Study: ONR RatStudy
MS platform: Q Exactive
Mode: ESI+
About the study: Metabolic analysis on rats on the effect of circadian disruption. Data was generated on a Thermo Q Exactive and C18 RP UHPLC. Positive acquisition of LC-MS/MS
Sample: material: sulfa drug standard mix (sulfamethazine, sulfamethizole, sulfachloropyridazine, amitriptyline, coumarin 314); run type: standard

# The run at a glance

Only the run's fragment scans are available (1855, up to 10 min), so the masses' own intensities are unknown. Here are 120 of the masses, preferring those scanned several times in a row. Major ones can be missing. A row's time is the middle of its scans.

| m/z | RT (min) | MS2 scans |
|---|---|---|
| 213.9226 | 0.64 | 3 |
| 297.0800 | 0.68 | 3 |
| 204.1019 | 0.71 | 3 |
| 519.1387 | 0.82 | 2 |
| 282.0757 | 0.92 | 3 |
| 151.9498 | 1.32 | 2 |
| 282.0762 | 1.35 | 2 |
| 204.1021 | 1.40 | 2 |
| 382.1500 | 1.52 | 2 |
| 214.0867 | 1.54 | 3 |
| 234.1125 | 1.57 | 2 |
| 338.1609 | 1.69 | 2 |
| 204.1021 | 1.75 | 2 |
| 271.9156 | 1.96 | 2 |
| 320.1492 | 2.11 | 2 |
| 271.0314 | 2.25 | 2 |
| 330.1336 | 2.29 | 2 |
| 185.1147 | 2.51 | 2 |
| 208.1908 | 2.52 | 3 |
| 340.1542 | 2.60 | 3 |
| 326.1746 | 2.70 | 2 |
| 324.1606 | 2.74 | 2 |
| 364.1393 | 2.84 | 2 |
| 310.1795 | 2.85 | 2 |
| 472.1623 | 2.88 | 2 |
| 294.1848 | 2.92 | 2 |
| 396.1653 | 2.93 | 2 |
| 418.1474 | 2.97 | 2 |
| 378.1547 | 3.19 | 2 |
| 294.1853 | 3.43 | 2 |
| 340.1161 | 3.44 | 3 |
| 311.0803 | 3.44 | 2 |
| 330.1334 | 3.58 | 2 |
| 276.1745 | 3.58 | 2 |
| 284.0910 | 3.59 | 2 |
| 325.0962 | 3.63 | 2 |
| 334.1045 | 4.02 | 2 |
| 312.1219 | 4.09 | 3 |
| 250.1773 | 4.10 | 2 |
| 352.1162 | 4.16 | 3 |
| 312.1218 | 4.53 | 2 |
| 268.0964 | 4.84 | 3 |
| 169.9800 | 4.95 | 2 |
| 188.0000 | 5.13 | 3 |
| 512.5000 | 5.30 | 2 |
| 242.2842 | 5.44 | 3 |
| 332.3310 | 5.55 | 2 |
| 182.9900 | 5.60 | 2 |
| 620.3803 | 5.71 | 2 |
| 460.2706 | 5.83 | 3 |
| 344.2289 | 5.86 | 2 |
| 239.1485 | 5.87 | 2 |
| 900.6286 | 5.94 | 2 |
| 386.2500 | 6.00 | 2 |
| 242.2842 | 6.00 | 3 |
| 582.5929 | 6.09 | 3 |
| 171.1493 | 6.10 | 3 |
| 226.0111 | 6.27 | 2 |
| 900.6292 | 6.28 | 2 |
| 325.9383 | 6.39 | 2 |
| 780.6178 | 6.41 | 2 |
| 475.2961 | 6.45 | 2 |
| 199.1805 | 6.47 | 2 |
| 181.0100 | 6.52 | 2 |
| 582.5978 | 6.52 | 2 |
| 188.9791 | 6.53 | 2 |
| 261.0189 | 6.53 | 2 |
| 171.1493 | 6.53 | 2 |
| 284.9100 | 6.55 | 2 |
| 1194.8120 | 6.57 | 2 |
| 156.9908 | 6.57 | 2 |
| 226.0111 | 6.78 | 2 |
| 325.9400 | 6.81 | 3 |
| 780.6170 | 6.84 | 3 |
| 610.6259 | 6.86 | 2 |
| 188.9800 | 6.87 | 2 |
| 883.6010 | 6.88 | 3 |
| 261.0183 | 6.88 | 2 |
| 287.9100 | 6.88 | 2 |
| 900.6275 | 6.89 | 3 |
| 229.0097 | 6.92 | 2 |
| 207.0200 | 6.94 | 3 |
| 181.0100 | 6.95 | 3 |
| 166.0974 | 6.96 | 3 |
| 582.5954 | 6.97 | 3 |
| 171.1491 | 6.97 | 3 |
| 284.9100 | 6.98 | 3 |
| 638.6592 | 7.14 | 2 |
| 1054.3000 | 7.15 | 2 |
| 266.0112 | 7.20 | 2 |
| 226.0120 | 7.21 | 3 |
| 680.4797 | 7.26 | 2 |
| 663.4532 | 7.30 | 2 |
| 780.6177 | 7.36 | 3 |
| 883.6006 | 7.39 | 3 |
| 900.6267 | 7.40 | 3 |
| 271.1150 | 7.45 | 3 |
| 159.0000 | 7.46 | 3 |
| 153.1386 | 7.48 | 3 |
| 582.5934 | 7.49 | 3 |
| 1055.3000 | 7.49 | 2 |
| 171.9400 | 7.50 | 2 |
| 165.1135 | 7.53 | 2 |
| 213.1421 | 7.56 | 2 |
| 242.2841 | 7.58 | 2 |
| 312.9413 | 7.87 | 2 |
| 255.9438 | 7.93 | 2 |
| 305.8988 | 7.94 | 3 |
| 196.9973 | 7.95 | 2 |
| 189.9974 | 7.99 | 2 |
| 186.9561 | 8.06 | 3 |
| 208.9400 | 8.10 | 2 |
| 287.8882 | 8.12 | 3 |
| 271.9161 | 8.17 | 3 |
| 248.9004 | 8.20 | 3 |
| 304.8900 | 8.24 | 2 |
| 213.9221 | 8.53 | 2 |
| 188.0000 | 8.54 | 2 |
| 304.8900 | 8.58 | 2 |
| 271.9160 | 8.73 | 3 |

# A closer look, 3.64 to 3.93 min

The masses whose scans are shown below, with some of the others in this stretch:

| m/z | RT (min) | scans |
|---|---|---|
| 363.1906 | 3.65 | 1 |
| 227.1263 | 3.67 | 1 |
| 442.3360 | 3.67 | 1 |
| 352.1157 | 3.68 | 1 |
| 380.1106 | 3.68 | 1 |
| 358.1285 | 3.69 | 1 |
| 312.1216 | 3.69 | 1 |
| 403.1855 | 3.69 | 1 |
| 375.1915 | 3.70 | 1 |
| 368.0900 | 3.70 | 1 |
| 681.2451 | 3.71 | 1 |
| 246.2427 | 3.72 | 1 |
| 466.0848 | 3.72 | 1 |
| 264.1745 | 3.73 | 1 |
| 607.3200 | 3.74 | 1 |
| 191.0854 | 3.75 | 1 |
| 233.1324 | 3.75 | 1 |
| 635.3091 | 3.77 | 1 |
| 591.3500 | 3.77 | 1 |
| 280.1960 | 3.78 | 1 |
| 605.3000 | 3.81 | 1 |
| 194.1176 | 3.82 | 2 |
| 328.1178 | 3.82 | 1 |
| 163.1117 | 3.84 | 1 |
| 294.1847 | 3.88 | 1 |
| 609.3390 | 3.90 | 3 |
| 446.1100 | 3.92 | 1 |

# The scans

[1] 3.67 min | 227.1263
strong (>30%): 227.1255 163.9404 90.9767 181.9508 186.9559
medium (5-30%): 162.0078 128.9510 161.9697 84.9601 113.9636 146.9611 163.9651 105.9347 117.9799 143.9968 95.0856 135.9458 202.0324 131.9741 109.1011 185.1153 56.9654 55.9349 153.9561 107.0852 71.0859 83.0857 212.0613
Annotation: Likely inorganic or metal-containing ion. (p = 0.80)

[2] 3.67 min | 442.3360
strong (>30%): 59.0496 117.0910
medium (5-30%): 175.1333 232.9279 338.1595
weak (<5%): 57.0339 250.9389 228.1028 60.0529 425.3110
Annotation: [M+NH4]+ of C21H44O8, probably PPG (7), CC(O)COC(C)COC(C)COC(C)COC(C)COC(C)COC(C)CO. (p = 0.84).
Assigned peaks:
  59.0496 = C3H7O+
  117.0910 = C6H13O2+
  175.1333 = C9H19O3+
Structure candidates for C21H44O8 [M+NH4]+, most likely first:
  PPG (7), CC(O)COC(C)COC(C)COC(C)COC(C)COC(C)COC(C)CO: 0.84
  CC(O)COCC(C)OCC(C)OCC(C)OCC(C)OCC(C)OCC(C)O: 0.03
  none of these: 0.13

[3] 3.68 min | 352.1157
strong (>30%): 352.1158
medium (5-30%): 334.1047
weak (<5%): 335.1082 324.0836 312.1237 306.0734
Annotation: Likely formula C18H19NO5 ([M+Na]+, ion C18H19NNaO5+). (p = 0.74).
Assigned peaks:
  312.1237 = C18H18NO4+
  324.0836 = C16H15NNaO5+
  334.1047 = C18H17NNaO4+
  352.1158 = C18H19NNaO5+ (precursor)

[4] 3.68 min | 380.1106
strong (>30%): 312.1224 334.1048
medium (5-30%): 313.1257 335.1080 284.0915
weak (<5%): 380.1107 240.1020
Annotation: Likely formula C19H19NO6 ([M+Na]+, ion C19H19NNaO6+). This ion alone may not settle the call. (p = 0.82).
Assigned peaks:
  334.1048 = C18H17NNaO4+
  380.1107 = C19H19NNaO6+ (precursor)

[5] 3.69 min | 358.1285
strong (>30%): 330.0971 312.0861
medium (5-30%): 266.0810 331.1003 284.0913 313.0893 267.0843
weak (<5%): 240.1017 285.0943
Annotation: Comes out with scan 4, and the two masses fit one molecule, C19H19NO6, as [M+Na]+ there and [M+H]+ here. The ion is then C19H20NO6+.
Assigned peaks:
  266.0810 = C16H12NO3+
  284.0913 = C16H14NO4+
  312.0861 = C17H14NO5+
  330.0971 = C17H16NO6+
Structure candidates for C19H19NO6 [M+H]+, most likely first:
  CCOC(=O)c1cn2c(cc1=O)-c1cc3c(cc1CC2)OCC(O)CO3: 0.10
  none of these: 0.90

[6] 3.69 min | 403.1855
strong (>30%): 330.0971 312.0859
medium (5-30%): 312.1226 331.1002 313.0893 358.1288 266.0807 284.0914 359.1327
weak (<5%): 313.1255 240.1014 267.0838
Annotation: Mass differences fit C2H7N to 358.1288, C3H9NO2 to 312.1226. Formula: undetermined. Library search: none.

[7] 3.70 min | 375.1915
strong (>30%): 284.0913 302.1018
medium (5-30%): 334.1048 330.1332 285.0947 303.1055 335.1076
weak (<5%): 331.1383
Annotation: Best ion formula, uncertain: C20H27N2O5+. Some main peaks are unassigned, so the spectrum may be mixed.

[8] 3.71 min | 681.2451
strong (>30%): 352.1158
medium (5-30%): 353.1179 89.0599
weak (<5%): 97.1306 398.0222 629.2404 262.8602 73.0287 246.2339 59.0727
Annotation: Comes out with scan 3, and the two masses fit one molecule, C18H19NO5, as [M+Na]+ there and [2M+Na]+ here. Without that clue: By mass alone: 89.0599 C4H9O2+. Ranked ion formulas (unconfirmed): C26H41N4O17+, score 0.11. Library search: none.

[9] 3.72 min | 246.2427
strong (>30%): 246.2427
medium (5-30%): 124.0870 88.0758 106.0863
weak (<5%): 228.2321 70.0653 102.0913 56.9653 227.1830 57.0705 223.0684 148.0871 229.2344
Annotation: The ion is C14H32NO2+.

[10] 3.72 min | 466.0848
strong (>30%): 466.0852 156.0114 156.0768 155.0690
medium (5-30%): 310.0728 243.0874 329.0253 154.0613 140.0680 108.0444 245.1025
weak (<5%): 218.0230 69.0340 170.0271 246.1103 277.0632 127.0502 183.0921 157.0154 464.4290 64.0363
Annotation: [M+H]+ of C18H19N5O6S2, probably COc1cc(NS(=O)(=O)c2ccc(NS(=O)(=O)c3ccc(N)cc3)cc2)nc(OC)n1. (p = 0.74). Class: Benzene and substituted derivatives.
Assigned peaks:
  69.0340 = C4H5O+
  108.0444 = C6H6NO+
  127.0502 = C5H7N2O2+
  154.0613 = C6H8N3O2+ from *Nc1cc(OC)nc(OC)n1
  156.0114 = C6H6NO2S+ from *S(=O)(=O)c1ccc(N)cc1
  156.0768 = C6H10N3O2+ from *Nc1cc(OC)nc(OC)n1
  170.0271 = C7H8NO2S+
  466.0852 = C18H20N5O6S2+ (precursor)
Structure candidates for C18H19N5O6S2 [M+H]+, most likely first:
  COc1cc(NS(=O)(=O)c2ccc(NS(=O)(=O)c3ccc(N)cc3)cc2)nc(OC)n1: 0.74
  none of these: 0.26

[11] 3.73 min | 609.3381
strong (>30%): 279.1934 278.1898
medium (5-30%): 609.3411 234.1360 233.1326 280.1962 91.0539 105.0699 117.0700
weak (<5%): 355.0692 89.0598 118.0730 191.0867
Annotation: Likely siloxane background ion. This scan alone may not settle the call. (p = 0.93)

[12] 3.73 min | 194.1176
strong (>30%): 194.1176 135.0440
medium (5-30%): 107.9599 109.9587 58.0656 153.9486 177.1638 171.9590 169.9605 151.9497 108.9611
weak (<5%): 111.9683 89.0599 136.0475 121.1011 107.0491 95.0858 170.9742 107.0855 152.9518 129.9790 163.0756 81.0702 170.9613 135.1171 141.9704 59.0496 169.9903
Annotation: Likely formula C11H15NO2 ([M+H]+, ion C11H16NO2+).

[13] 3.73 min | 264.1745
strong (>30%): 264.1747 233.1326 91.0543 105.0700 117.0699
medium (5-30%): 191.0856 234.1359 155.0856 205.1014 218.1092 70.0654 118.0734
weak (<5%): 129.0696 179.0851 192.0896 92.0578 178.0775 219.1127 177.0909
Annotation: [M+H]+ of C19H21N, probably Nortriptyline, CNCCC=C1c2ccccc2CCc2ccccc21. (p = 0.75). Class: Dibenzocycloheptenes.
Assigned peaks:
  70.0654 = C4H8N+
  91.0543 = C7H7+ benzyl/tropylium
  105.0700 = C8H9+
  117.0699 = C9H9+
  129.0696 = C10H9+
  155.0856 = C12H11+
  179.0851 = C14H11+
  191.0856 = C15H11+
  205.1014 = C16H13+ from *C=C1c2ccccc2CCc2ccccc21
  233.1326 = C18H17+
  264.1747 = C19H22N+ (precursor)
Structure candidates for C19H21N [M+H]+, most likely first:
  Nortriptyline, CNCCC=C1c2ccccc2CCc2ccccc21: 0.75
  none of these: 0.25

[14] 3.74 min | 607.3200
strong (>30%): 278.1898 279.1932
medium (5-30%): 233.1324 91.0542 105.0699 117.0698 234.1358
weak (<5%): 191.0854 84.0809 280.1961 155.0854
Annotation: By mass alone: 117.0698 C9H9+, 105.0699 C8H9+, 91.0542 C7H7+. Formula: undetermined. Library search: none.

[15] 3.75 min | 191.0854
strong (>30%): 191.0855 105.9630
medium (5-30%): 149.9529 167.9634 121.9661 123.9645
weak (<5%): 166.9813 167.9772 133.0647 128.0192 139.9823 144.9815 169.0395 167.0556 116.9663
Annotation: Best ion formula, uncertain: C15H11+. Possibly formed in the source.

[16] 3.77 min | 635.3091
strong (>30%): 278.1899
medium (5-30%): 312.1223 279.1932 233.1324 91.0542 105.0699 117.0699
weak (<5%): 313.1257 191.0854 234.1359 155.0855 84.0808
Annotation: By mass alone: 117.0699 C9H9+, 105.0699 C8H9+, 91.0542 C7H7+. Formula: undetermined. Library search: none.

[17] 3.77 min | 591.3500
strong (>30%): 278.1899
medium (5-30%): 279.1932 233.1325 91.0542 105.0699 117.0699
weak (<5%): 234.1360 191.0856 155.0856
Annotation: By mass alone: 117.0699 C9H9+, 105.0699 C8H9+, 91.0542 C7H7+. Formula: undetermined. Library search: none.

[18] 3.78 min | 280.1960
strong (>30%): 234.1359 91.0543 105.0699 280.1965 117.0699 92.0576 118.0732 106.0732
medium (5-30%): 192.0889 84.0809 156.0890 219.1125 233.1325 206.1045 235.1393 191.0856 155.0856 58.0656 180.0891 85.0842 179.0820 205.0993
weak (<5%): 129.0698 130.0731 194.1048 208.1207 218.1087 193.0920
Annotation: Best ion formula, uncertain: C20H24N+. What was isolated is the M+2 isotope of that ion.

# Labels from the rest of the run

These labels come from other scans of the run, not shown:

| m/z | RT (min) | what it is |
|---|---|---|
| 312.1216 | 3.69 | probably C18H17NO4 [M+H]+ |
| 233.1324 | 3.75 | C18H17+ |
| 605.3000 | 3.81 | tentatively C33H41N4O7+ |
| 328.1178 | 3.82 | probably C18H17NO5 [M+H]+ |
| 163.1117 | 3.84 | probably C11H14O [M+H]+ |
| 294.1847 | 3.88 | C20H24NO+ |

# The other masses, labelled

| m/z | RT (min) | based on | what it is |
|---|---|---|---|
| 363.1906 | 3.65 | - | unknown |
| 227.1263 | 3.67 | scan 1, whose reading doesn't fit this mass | unknown |
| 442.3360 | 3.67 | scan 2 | likely PPG (7), C21H44O8 [M+NH4]+, usually a lab contaminant |
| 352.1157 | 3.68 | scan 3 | probably C18H19NO5 [M+Na]+ |
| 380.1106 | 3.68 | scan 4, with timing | probably [M+Na]+ of the molecule that gives 358.1285 (C19H19NO6) |
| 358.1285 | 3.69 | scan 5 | probably C19H19NO6 [M+H]+ |
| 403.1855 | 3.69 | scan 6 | unknown |
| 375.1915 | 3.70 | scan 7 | tentatively C20H27N2O5+ (the spectrum may be mixed) |
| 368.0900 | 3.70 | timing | probably [M+K]+ of the molecule that gives 352.1157 (C18H19NO5) |
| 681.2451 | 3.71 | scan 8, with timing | probably [2M+Na]+ of the molecule that gives 352.1157 (C18H19NO5) |
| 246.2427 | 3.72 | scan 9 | probably C14H32NO2+ |
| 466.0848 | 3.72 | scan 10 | likely COc1cc(NS(=O)(=O)c2ccc(NS(=O)(=O)c3ccc(N)cc3)cc2)nc(OC)n1, C18H19N5O6S2 [M+H]+, often an added standard |
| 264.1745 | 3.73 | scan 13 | likely Nortriptyline, C19H21N [M+H]+ |
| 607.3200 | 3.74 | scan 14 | unknown |
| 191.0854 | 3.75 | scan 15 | tentatively C15H11+ |
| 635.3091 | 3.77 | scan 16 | unknown |
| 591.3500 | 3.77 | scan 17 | unknown |
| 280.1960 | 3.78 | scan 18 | perhaps an isotope peak of C20H24N+ |
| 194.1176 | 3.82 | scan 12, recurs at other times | probably C11H15NO2 [M+H]+ (perhaps background, or a peak's tail) |
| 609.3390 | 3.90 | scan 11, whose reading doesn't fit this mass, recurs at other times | unknown (perhaps background, or a peak's tail) |
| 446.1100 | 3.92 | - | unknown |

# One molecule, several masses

- At 3.68 min, 3 masses probably come from one molecule, C18H19NO5: 352.1157 [M+Na]+, 368.0900 [M+K]+ and 681.2451 [2M+Na]+.
- At 3.69 min, 2 masses probably come from one molecule, C19H19NO6: 358.1285 [M+H]+ and 380.1106 [M+Na]+.